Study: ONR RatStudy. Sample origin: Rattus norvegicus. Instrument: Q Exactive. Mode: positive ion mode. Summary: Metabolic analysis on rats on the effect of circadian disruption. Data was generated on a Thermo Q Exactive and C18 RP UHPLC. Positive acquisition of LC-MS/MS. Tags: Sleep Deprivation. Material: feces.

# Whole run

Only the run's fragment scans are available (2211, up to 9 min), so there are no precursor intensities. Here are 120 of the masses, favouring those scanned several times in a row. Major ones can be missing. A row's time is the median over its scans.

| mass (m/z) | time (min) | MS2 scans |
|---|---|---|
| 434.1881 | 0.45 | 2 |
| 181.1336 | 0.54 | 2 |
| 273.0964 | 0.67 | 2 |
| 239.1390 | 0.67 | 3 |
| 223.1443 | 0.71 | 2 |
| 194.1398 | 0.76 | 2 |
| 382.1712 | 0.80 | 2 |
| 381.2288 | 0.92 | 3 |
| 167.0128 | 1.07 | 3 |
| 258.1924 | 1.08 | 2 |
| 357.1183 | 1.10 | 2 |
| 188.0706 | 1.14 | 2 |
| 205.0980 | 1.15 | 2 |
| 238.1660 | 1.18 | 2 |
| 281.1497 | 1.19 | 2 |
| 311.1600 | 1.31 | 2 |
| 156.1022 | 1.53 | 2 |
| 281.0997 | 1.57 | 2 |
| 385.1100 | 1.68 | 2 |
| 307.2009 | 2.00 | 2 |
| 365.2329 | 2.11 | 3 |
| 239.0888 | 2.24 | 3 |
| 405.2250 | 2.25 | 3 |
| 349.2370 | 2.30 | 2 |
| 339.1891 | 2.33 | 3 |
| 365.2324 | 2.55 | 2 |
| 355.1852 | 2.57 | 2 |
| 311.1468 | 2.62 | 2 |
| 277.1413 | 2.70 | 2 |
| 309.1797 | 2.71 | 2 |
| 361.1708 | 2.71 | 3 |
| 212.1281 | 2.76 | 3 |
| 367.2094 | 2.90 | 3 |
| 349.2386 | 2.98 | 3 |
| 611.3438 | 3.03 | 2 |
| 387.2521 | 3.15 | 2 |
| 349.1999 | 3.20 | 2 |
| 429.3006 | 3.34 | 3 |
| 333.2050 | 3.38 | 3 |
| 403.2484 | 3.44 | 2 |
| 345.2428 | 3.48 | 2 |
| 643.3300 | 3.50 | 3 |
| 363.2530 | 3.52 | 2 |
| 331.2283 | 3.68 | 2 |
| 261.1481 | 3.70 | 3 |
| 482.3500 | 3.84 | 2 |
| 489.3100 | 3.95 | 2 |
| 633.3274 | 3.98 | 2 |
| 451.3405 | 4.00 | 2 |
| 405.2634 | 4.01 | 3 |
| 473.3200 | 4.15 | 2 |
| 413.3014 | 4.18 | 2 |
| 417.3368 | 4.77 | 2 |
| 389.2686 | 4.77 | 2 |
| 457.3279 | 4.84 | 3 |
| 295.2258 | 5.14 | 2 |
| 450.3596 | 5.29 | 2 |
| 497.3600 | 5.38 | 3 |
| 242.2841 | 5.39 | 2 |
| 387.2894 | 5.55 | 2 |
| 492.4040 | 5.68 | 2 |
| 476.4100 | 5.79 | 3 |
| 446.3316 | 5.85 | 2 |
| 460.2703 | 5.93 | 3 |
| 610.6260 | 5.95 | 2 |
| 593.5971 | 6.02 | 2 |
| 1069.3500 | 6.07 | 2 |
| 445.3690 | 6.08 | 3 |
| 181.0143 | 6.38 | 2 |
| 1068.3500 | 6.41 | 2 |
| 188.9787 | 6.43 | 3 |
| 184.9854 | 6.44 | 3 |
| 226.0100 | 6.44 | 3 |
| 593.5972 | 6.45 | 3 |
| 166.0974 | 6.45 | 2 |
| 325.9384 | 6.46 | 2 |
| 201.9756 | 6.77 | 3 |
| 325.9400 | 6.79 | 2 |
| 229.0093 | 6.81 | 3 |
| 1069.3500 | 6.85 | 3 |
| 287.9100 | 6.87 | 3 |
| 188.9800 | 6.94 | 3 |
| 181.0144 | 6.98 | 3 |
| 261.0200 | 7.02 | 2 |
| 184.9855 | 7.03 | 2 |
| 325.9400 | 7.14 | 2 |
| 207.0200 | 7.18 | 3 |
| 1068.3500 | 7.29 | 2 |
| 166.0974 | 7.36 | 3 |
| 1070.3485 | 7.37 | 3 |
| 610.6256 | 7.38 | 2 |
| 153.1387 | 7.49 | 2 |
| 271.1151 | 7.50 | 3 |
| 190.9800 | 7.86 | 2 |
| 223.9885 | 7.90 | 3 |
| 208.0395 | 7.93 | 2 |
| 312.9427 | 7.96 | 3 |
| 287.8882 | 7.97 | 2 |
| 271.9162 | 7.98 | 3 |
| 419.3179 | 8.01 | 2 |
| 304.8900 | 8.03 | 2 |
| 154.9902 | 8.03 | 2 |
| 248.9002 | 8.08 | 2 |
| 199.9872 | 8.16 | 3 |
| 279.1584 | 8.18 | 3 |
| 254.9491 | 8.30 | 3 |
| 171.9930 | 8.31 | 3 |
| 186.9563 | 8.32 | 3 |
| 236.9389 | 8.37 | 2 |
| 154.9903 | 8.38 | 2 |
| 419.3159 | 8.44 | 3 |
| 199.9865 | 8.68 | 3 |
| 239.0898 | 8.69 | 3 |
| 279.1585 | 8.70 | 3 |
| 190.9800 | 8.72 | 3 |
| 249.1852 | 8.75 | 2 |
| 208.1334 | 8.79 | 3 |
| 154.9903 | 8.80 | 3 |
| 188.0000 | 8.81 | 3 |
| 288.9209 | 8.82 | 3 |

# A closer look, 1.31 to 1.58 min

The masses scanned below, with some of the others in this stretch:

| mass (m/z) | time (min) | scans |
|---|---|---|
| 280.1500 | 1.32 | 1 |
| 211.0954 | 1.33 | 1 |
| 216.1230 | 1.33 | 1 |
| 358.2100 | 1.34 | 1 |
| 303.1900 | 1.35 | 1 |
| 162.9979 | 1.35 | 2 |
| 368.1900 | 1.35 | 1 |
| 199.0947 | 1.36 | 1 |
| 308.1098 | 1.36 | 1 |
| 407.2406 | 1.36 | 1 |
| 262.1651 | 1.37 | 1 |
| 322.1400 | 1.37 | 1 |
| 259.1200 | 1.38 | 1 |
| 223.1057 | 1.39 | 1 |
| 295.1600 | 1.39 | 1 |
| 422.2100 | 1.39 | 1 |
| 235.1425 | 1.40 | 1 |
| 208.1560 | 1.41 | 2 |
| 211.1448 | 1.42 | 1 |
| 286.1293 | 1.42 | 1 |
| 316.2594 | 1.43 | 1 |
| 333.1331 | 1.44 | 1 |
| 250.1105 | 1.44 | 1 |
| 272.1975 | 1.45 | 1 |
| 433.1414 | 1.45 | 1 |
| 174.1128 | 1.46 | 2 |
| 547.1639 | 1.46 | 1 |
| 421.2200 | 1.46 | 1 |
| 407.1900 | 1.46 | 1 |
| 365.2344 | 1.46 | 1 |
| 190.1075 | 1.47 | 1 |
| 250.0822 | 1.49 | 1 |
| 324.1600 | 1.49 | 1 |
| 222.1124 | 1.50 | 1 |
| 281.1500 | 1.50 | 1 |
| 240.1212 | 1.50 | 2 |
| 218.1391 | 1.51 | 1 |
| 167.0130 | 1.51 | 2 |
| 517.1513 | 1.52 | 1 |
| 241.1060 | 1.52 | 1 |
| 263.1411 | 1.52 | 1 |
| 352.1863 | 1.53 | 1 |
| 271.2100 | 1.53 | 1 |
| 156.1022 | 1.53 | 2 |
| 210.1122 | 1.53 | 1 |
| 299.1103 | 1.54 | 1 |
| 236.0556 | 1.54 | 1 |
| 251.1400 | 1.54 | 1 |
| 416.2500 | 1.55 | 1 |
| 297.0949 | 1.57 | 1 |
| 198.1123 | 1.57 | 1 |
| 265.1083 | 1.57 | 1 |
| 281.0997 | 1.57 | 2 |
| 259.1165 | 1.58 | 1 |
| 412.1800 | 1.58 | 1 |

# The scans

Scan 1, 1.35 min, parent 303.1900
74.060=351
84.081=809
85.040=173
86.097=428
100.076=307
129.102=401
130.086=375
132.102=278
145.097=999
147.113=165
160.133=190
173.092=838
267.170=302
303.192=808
C14H27N2O5+; most likely C14H26N2O5 as [M+H]+. No structure assigned.
Peak assignments: 303.192: C14H27N2O5+ (precursor); 267.170: C14H23N2O3+ (loss of 2 H2O); 173.092: C7H13N2O3+; 160.133: C8H18NO2+; 147.113: C6H15N2O2+; 145.097: C6H13N2O2+; 132.102: C6H14NO2+; 130.086: C6H12NO2+; 129.102: C6H13N2O+; 100.076: C5H10NO+; 86.097: C5H12N+; 85.040: C3H5N2O+; 84.081: C5H10N+; 74.060: C3H8NO+

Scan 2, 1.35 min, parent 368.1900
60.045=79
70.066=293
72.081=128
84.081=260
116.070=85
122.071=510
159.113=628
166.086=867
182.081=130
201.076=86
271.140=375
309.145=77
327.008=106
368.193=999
Small ions: 159.113 C7H15N2O2+, 122.071 C6H8N3+, 116.070 C5H10NO2+, 84.081 C5H10N+, 72.081 C4H10N+, 70.066 C4H8N+, 60.045 C2H6NO+. Possible markers: 84.081 (lysine or pipecolate immonium), 70.066 (proline immonium).

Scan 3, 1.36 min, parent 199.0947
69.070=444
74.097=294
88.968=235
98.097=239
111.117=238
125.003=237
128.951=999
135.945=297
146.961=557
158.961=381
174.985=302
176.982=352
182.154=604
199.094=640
Small ions: 111.117 C8H15+, 69.070 C5H9+.

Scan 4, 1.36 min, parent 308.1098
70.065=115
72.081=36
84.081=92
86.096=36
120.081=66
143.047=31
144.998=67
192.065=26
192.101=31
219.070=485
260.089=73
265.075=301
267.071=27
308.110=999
Tentative composition C13H19NNaO6+. Another ion of the same compound would help confirm this.
Peak assignments: 308.110: C13H19NNaO6+ (precursor); 260.089: C12H15NNaO4+ (loss of CH4O2); 192.101: C11H14NO2+; 192.065: C10H10NO3+; 143.047: C8H8NaO+; 120.081: C8H10N+; 86.096: C5H12N+; 84.081: C5H10N+; 72.081: C4H10N+; 70.065: C4H8N+

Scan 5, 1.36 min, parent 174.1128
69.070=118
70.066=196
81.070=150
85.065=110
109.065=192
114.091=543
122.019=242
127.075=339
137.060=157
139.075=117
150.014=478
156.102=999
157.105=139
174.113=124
C8H16NO3+; most likely C8H15NO3 as [M+H]+. No structure assigned.
Peak assignments: 174.113: C8H16NO3+ (precursor); 156.102: C8H14NO2+ (loss of H2O); 139.075: C8H11O2+ (loss of H2O + NH3); 127.075: C7H11O2+ (loss of CH5NO); 114.091: C6H12NO+ (loss of C2H4O2); 109.065: C7H9O+; 85.065: C5H9O+ (loss of C3H7NO2); 81.070: C6H9+ (loss of C2H7NO3); 70.066: C4H8N+; 69.070: C5H9+

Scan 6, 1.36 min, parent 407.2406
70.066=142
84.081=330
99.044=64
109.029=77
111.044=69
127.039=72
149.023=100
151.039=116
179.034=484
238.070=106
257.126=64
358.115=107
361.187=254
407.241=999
Small ions: 109.029 C6H5O2+, 84.081 C5H10N+, 70.066 C4H8N+. Possible markers: 84.081 (lysine or pipecolate immonium), 70.066 (proline immonium).

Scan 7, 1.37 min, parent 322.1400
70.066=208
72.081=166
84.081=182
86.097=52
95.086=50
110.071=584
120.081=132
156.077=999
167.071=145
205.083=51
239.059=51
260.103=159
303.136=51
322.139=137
C15H20N3O5+; most likely C15H19N3O5 as [M+H]+. No structure assigned. Class: Carboxylic acids and derivatives.
Chance of each structure for C15H19N3O5 [M+H]+: COc1cc(CNC(Cc2cnc[nH]2)C(=O)O)cc(OC)c1O (0.15); none of these (0.85)
Peak assignments: 322.139: C15H20N3O5+ (precursor); 260.103: C13H14N3O3+ (loss of C2H6O2); 205.083: C7H13N2O5+; 167.071: C9H11O3+; 156.077: C6H10N3O2+; 120.081: C8H10N+; 110.071: C5H8N3+; 95.086: C7H11+; 86.097: C5H12N+; 84.081: C5H10N+; 72.081: C4H10N+; 70.066: C4H8N+

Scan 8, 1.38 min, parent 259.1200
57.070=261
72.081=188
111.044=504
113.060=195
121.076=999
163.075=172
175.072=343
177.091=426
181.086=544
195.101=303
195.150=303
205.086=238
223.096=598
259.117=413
Small ions: 121.076 C7H9N2+, 111.044 C6H7O2+, 72.081 C4H10N+, 57.070 C4H9+.

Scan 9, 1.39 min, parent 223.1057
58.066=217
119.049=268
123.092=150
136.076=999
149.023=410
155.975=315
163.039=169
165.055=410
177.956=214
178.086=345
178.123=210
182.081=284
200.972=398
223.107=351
Small ions: 123.092 C7H11N2+, 58.066 C3H8N+.

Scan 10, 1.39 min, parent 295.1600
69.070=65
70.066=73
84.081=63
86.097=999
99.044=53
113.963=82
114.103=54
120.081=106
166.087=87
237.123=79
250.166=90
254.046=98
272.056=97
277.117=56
Small ions: 120.081 C8H10N+, 86.097 C5H12N+, 84.081 C5H10N+, 70.066 C4H8N+, 69.070 C5H9+. Possible markers: 86.097 (leucine or isoleucine immonium).

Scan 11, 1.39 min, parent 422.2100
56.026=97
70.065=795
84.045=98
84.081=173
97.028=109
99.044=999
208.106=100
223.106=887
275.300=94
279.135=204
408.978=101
Small ions: 84.081 C5H10N+, 84.045 C4H6NO+, 70.065 C4H8N+. Possible markers: 84.081 (lysine or pipecolate immonium), 70.065 (proline immonium).

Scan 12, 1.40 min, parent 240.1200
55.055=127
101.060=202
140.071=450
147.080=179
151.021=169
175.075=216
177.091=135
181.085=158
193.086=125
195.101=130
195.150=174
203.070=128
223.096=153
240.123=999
C12H18NO4+; most likely C12H17NO4 as [M+H]+. No structure assigned.
Peak assignments: 240.123: C12H18NO4+ (precursor); 223.096: C12H15O4+ (loss of NH3); 195.101: C11H15O3+ (loss of CH3NO); 193.086: C11H13O3+ (loss of CH5NO); 177.091: C11H13O2+ (loss of CH5NO2); 175.075: C11H11O2+; 147.080: C10H11O+ (loss of C2H7NO3); 140.071: C7H10NO2+; 101.060: C5H9O2+; 55.055: C4H7+

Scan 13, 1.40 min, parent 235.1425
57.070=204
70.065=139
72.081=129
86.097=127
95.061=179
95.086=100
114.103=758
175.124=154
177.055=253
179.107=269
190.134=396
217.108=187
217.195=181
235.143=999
Tentative composition C13H19N2O2+. The call may need more than this one scan.

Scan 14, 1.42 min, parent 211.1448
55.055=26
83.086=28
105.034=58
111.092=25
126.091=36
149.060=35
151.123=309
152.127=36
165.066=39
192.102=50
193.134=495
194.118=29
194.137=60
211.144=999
Tentative composition C11H19N2O2+.
Peak assignments: 211.144: C11H19N2O2+ (precursor); 194.118: C11H16NO2+ (loss of NH3); 193.134: C11H17N2O+ (loss of H2O); 151.123: C9H15N2+ (loss of C2H4O2); 126.091: C7H12NO+ (loss of C4H7NO); 111.092: C6H11N2+; 105.034: C7H5O+; 83.086: C6H11+; 55.055: C4H7+

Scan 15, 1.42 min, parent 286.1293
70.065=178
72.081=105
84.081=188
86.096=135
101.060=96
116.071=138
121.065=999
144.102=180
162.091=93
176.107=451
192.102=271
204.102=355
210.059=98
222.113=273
Precursor loses CH2O2 + H2O to 222.113. Formula candidates: C13H20NO6+, score 0.83. Top candidate: [M+H]+ of C13H19NO6. If C13H20NO6+: fragments: 222.113 C12H16NO3+, 204.102 C12H14NO2+, 192.102 C11H14NO2+, 176.107 C11H14NO+, 162.091 C10H12NO+, 144.102 C7H14NO2+, 121.065 C8H9O+, 116.071 C5H10NO2+, 101.060 C5H9O2+, 86.096 C5H12N+, 84.081 C5H10N+, 72.081 C4H10N+, 70.065 C4H8N+.

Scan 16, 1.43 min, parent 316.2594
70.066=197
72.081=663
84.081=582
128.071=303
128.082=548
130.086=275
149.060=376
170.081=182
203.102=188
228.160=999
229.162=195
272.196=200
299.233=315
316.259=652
C16H34N3O3+; most likely C16H33N3O3 as [M+H]+. No structure assigned.
Peak assignments: 316.259: C16H34N3O3+ (precursor); 299.233: C16H31N2O3+ (loss of NH3); 272.196: C13H26N3O3+ (loss of C3H8); 228.160: C12H22NO3+ (loss of C4H12N2); 170.081: C8H12NO3+; 149.060: C9H9O2+; 130.086: C6H12NO2+; 128.082: C5H10N3O+; 128.071: C6H10NO2+; 84.081: C5H10N+; 72.081: C4H10N+; 70.066: C4H8N+

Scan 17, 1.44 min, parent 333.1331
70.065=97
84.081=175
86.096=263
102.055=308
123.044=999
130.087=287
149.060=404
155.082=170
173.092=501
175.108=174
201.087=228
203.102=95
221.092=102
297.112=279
Precursor loses 2 H2O to 297.112. Small ions: 173.092 C7H13N2O3+, 130.087 C6H12NO2+, 123.044 C7H7O2+, 102.055 C4H8NO2+, 86.096 C5H12N+, 84.081 C5H10N+, 70.065 C4H8N+. Possible markers: 86.096 (leucine or isoleucine immonium), 84.081 (lysine or pipecolate immonium).

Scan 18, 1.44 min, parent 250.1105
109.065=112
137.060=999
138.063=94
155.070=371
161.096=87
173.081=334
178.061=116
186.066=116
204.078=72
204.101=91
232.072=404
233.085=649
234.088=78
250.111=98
C10H20NO4S+; most likely C10H16O4S as [M+NH4]+. No structure assigned.
Peak assignments: 250.111: C10H20NO4S+ (precursor); 233.085: C10H17O4S+ (loss of NH3); 173.081: C8H13O4+ (loss of C2H7NS); 155.070: C8H11O3+; 137.060: C8H9O2+; 109.065: C7H9O+

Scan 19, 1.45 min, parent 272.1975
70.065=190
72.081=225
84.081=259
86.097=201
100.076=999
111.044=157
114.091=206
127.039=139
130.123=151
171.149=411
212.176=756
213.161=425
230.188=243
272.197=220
Tentatively N-[4-[3-acetamidopropyl(acetyl)amino]butyl]acetamide, CC(=O)NCCCCN(CCCNC(C)=O)C(C)=O (C13H25N3O3, [M+H]+). Class: Carboxylic acids and derivatives.
Chance of each structure for C13H25N3O3 [M+H]+: N-[4-[3-acetamidopropyl(acetyl)amino]butyl]acetamide, CC(=O)NCCCCN(CCCNC(C)=O)C(C)=O (0.53); none of these (0.47)
Peak assignments: 272.197: C13H26N3O3+ (precursor); 213.161: C11H21N2O2+ (loss of C2H5NO); 212.176: C11H22N3O+ (loss of C2H4O2); 171.149: C9H19N2O+; 130.123: C7H16NO+; 127.039: C6H7O3+; 114.091: C6H12NO+; 111.044: C6H7O2+; 100.076: C5H10NO+; 86.097: C5H12N+; 84.081: C5H10N+; 72.081: C4H10N+; 70.065: C4H8N+

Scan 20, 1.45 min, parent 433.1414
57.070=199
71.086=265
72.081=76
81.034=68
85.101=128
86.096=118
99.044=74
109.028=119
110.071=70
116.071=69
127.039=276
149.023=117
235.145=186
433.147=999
Small ions: 127.039 C6H7O3+, 116.071 C5H10NO2+, 110.071 C5H8N3+, 99.044 C5H7O2+, 86.096 C5H12N+, 85.101 C6H13+, 81.034 C5H5O+, 72.081 C4H10N+, 71.086 C5H11+, 57.070 C4H9+. Possible markers: 110.071 (histidine immonium), 86.096 (leucine or isoleucine immonium). Formula candidates: C15H26N2NaO11+, score 0.17.

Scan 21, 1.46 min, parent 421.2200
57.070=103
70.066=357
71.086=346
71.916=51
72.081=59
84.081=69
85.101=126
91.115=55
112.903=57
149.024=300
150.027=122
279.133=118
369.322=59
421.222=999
Small ions: 85.101 C6H13+, 84.081 C5H10N+, 72.081 C4H10N+, 71.086 C5H11+, 70.066 C4H8N+, 57.070 C4H9+. Possible markers: 84.081 (lysine or pipecolate immonium), 70.066 (proline immonium).

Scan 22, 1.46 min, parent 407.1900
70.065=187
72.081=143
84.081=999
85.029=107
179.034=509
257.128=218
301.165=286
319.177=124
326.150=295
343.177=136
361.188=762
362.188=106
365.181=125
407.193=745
Precursor loses C2H2O to 365.181. Small ions: 85.029 C4H5O2+, 84.081 C5H10N+, 72.081 C4H10N+, 70.065 C4H8N+. Possible markers: 84.081 (lysine or pipecolate immonium), 70.065 (proline immonium).

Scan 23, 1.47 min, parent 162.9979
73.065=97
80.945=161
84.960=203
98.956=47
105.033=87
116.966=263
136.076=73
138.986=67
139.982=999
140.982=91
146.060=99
Reads as inorganic or metal-containing ion.

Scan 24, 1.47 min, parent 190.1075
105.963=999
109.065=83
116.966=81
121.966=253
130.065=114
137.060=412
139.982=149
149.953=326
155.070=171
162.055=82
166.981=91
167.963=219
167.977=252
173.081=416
C8H16NO4+; most likely C8H12O4 as [M+NH4]+. No structure assigned. Some main peaks are unassigned, so the spectrum may be mixed.

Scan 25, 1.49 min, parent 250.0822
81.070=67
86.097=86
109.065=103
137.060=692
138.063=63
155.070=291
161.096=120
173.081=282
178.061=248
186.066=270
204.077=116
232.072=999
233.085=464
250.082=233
C11H12N3O4+; most likely C11H11N3O4 as [M+H]+. No structure assigned.
Peak assignments: 250.082: C11H12N3O4+ (precursor); 232.072: C11H10N3O3+ (loss of H2O); 204.077: C10H10N3O2+ (loss of CH2O2); 186.066: C10H8N3O+ (loss of CH2O2 + H2O); 178.061: C8H8N3O2+ (loss of C3H4O2); 155.070: C8H11O3+ (loss of C3HN3O); 137.060: C8H9O2+; 109.065: C7H9O+; 81.070: C6H9+

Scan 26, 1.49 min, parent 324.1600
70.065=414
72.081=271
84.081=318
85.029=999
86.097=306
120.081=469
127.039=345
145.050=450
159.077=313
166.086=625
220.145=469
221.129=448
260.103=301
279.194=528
Small ions: 159.077 C6H11N2O3+, 127.039 C6H7O3+, 120.081 C8H10N+, 86.097 C5H12N+, 85.029 C4H5O2+, 84.081 C5H10N+, 72.081 C4H10N+, 70.065 C4H8N+. Possible markers: 120.081 (phenylalanine immonium), 86.097 (leucine or isoleucine immonium), 84.081 (lysine or pipecolate immonium).

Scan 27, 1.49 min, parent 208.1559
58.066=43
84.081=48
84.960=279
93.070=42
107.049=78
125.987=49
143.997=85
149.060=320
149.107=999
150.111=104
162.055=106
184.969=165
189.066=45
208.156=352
Tentative composition C10H18N5+. The call may need more than this one scan.
Chance of each structure for C10H17N5 [M+H]+: 2-[4-(pyridin-2-ylamino)butyl]guanidine, NC(N)=NCCCCNc1ccccn1 (0.12); none of these (0.88)
Peak assignments: 208.156: C10H18N5+ (precursor); 149.107: C9H13N2+ (loss of CH5N3); 93.070: C7H9+; 84.081: C5H10N+; 58.066: C3H8N+

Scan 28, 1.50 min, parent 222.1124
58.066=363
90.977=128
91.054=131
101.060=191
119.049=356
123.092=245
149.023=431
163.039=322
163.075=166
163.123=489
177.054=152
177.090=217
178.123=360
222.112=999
Tentative composition C12H16NO3+.
Peak assignments: 222.112: C12H16NO3+ (precursor); 178.123: C11H16NO+ (loss of CO2); 177.090: C11H13O2+ (loss of CH3NO); 177.054: C10H9O3+ (loss of C2H7N); 163.075: C10H11O2+ (loss of C2H5NO); 163.039: C9H7O3+ (loss of C3H9N); 149.023: C8H5O3+ (loss of C4H11N); 119.049: C8H7O+; 101.060: C5H9O2+; 91.054: C7H7+; 58.066: C3H8N+

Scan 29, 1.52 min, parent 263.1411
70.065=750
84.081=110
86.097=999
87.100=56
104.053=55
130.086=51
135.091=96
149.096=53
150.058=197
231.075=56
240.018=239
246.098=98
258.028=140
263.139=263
C14H19N2O3+; most likely C14H18N2O3 as [M+H]+. No structure assigned.
Peak assignments: 263.139: C14H19N2O3+ (precursor); 149.096: C10H13O+; 135.091: C8H11N2+; 130.086: C6H12NO2+; 86.097: C5H12N+; 84.081: C5H10N+; 70.065: C4H8N+

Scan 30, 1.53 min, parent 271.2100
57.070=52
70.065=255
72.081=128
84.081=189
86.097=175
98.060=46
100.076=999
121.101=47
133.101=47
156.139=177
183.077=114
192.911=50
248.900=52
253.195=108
Small ions: 86.097 C5H12N+, 72.081 C4H10N+, 70.065 C4H8N+, 57.070 C4H9+. Possible markers: 86.097 (leucine or isoleucine immonium), 70.065 (proline immonium).

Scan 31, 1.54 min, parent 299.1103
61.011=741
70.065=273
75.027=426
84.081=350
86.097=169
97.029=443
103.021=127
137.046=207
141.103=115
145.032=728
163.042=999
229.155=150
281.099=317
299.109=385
Precursor loses H2O to 281.099. Small ions: 141.103 C7H13N2O+, 97.029 C5H5O2+, 86.097 C5H12N+, 84.081 C5H10N+, 70.065 C4H8N+. Possible markers: 86.097 (leucine or isoleucine immonium), 84.081 (lysine or pipecolate immonium), 70.065 (proline immonium).

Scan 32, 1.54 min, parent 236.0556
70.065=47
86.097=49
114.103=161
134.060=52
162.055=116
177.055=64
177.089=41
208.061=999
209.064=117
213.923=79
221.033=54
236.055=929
C11H10NO5+; most likely C11H9NO5 as [M+H]+. No structure assigned.
Peak assignments: 236.055: C11H10NO5+ (precursor); 208.061: C10H10NO4+ (loss of CO); 177.055: C10H9O3+ (loss of CHNO2); 162.055: C9H8NO2+ (loss of C2H2O3); 134.060: C8H8NO+

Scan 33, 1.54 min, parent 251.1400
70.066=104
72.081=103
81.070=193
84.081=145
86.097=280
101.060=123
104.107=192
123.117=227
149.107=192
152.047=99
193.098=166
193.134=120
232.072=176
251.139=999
C13H19N2O3+; most likely C13H18N2O3 as [M+H]+. No structure assigned.
Peak assignments: 251.139: C13H19N2O3+ (precursor); 193.134: C11H17N2O+ (loss of C2H2O2); 193.098: C10H13N2O2+ (loss of C3H6O); 152.047: C8H8O3+•; 149.107: C9H13N2+; 123.117: C9H15+; 104.107: C5H14NO+; 101.060: C5H9O2+; 86.097: C5H12N+; 84.081: C5H10N+; 81.070: C6H9+; 72.081: C4H10N+; 70.066: C4H8N+

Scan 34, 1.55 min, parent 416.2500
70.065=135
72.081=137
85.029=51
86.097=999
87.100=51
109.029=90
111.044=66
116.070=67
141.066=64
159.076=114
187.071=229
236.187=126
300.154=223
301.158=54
Tentative composition C18H34N5O6+.
Peak assignments: 300.154: C13H22N3O5+; 236.187: C12H22N5+; 187.071: C7H11N2O4+; 159.076: C6H11N2O3+; 141.066: C6H9N2O2+; 116.070: C5H10NO2+; 111.044: C6H7O2+; 109.029: C6H5O2+; 86.097: C5H12N+; 85.029: C4H5O2+; 72.081: C4H10N+; 70.065: C4H8N+

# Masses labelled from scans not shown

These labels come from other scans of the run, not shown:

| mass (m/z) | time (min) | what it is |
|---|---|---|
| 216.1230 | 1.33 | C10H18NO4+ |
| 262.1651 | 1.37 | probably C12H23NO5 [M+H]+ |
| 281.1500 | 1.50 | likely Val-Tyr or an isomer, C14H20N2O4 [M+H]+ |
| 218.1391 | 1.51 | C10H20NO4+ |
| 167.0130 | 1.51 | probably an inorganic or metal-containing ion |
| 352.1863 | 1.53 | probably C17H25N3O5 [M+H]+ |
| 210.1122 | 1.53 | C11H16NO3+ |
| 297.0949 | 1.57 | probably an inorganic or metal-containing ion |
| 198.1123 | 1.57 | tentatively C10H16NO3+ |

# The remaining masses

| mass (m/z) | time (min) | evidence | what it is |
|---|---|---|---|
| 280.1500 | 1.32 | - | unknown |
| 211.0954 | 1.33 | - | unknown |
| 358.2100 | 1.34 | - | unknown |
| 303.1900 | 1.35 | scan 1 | probably C14H26N2O5 [M+H]+ |
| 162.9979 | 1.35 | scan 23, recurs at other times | probably an inorganic or metal-containing ion (perhaps background, or a peak's tail) |
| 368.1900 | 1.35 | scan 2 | unknown |
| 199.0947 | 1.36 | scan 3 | unknown |
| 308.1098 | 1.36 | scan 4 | tentatively C13H19NNaO6+ |
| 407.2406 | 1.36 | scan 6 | unknown |
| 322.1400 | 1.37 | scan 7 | probably C15H19N3O5 [M+H]+ |
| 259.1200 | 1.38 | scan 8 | unknown |
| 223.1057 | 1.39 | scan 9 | unknown |
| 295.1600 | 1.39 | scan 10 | unknown |
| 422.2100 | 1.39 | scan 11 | unknown |
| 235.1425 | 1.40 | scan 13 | tentatively C13H19N2O2+ |
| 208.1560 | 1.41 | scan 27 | tentatively C10H18N5+ |
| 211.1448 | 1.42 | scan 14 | tentatively C11H19N2O2+ |
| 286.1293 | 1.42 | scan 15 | unknown |
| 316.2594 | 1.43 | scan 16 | probably C16H33N3O3 [M+H]+ |
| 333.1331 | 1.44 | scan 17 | unknown |
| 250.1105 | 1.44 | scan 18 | probably C10H16O4S [M+NH4]+ |
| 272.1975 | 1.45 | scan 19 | tentatively N-[4-[3-acetamidopropyl(acetyl)amino]butyl]acetamide, C13H25N3O3 [M+H]+ |
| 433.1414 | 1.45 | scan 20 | unknown |
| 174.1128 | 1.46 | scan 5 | probably C8H15NO3 [M+H]+ |
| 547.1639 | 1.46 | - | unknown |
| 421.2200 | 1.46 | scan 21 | unknown |
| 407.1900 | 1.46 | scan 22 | unknown |
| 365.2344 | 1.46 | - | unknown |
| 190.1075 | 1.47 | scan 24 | probably C8H12O4 [M+NH4]+ (the spectrum may be mixed) |
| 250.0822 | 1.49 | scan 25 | probably C11H11N3O4 [M+H]+ |
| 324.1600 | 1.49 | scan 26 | unknown |
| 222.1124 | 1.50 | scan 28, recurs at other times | tentatively C12H16NO3+ (perhaps background, or a peak's tail) |
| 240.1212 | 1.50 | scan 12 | probably C12H17NO4 [M+H]+ |
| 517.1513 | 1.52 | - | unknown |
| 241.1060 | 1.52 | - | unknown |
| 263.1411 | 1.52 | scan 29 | probably C14H18N2O3 [M+H]+ |
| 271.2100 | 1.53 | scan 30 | unknown |
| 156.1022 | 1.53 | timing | probably [M+H-H2O]+ of the molecule that gives 174.1128 (C8H15NO3) |
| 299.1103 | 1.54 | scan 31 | unknown |
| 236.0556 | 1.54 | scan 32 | probably C11H9NO5 [M+H]+ |
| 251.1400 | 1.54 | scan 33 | probably C13H18N2O3 [M+H]+ |
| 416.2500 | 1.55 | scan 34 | tentatively C18H34N5O6+ |
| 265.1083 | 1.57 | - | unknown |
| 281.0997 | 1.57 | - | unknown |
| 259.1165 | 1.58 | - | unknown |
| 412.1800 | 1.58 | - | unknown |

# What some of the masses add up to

- At 1.46 min, 2 masses probably come from one molecule, C8H15NO3: 174.1128 [M+H]+ and 156.1022 [M+H-H2O]+.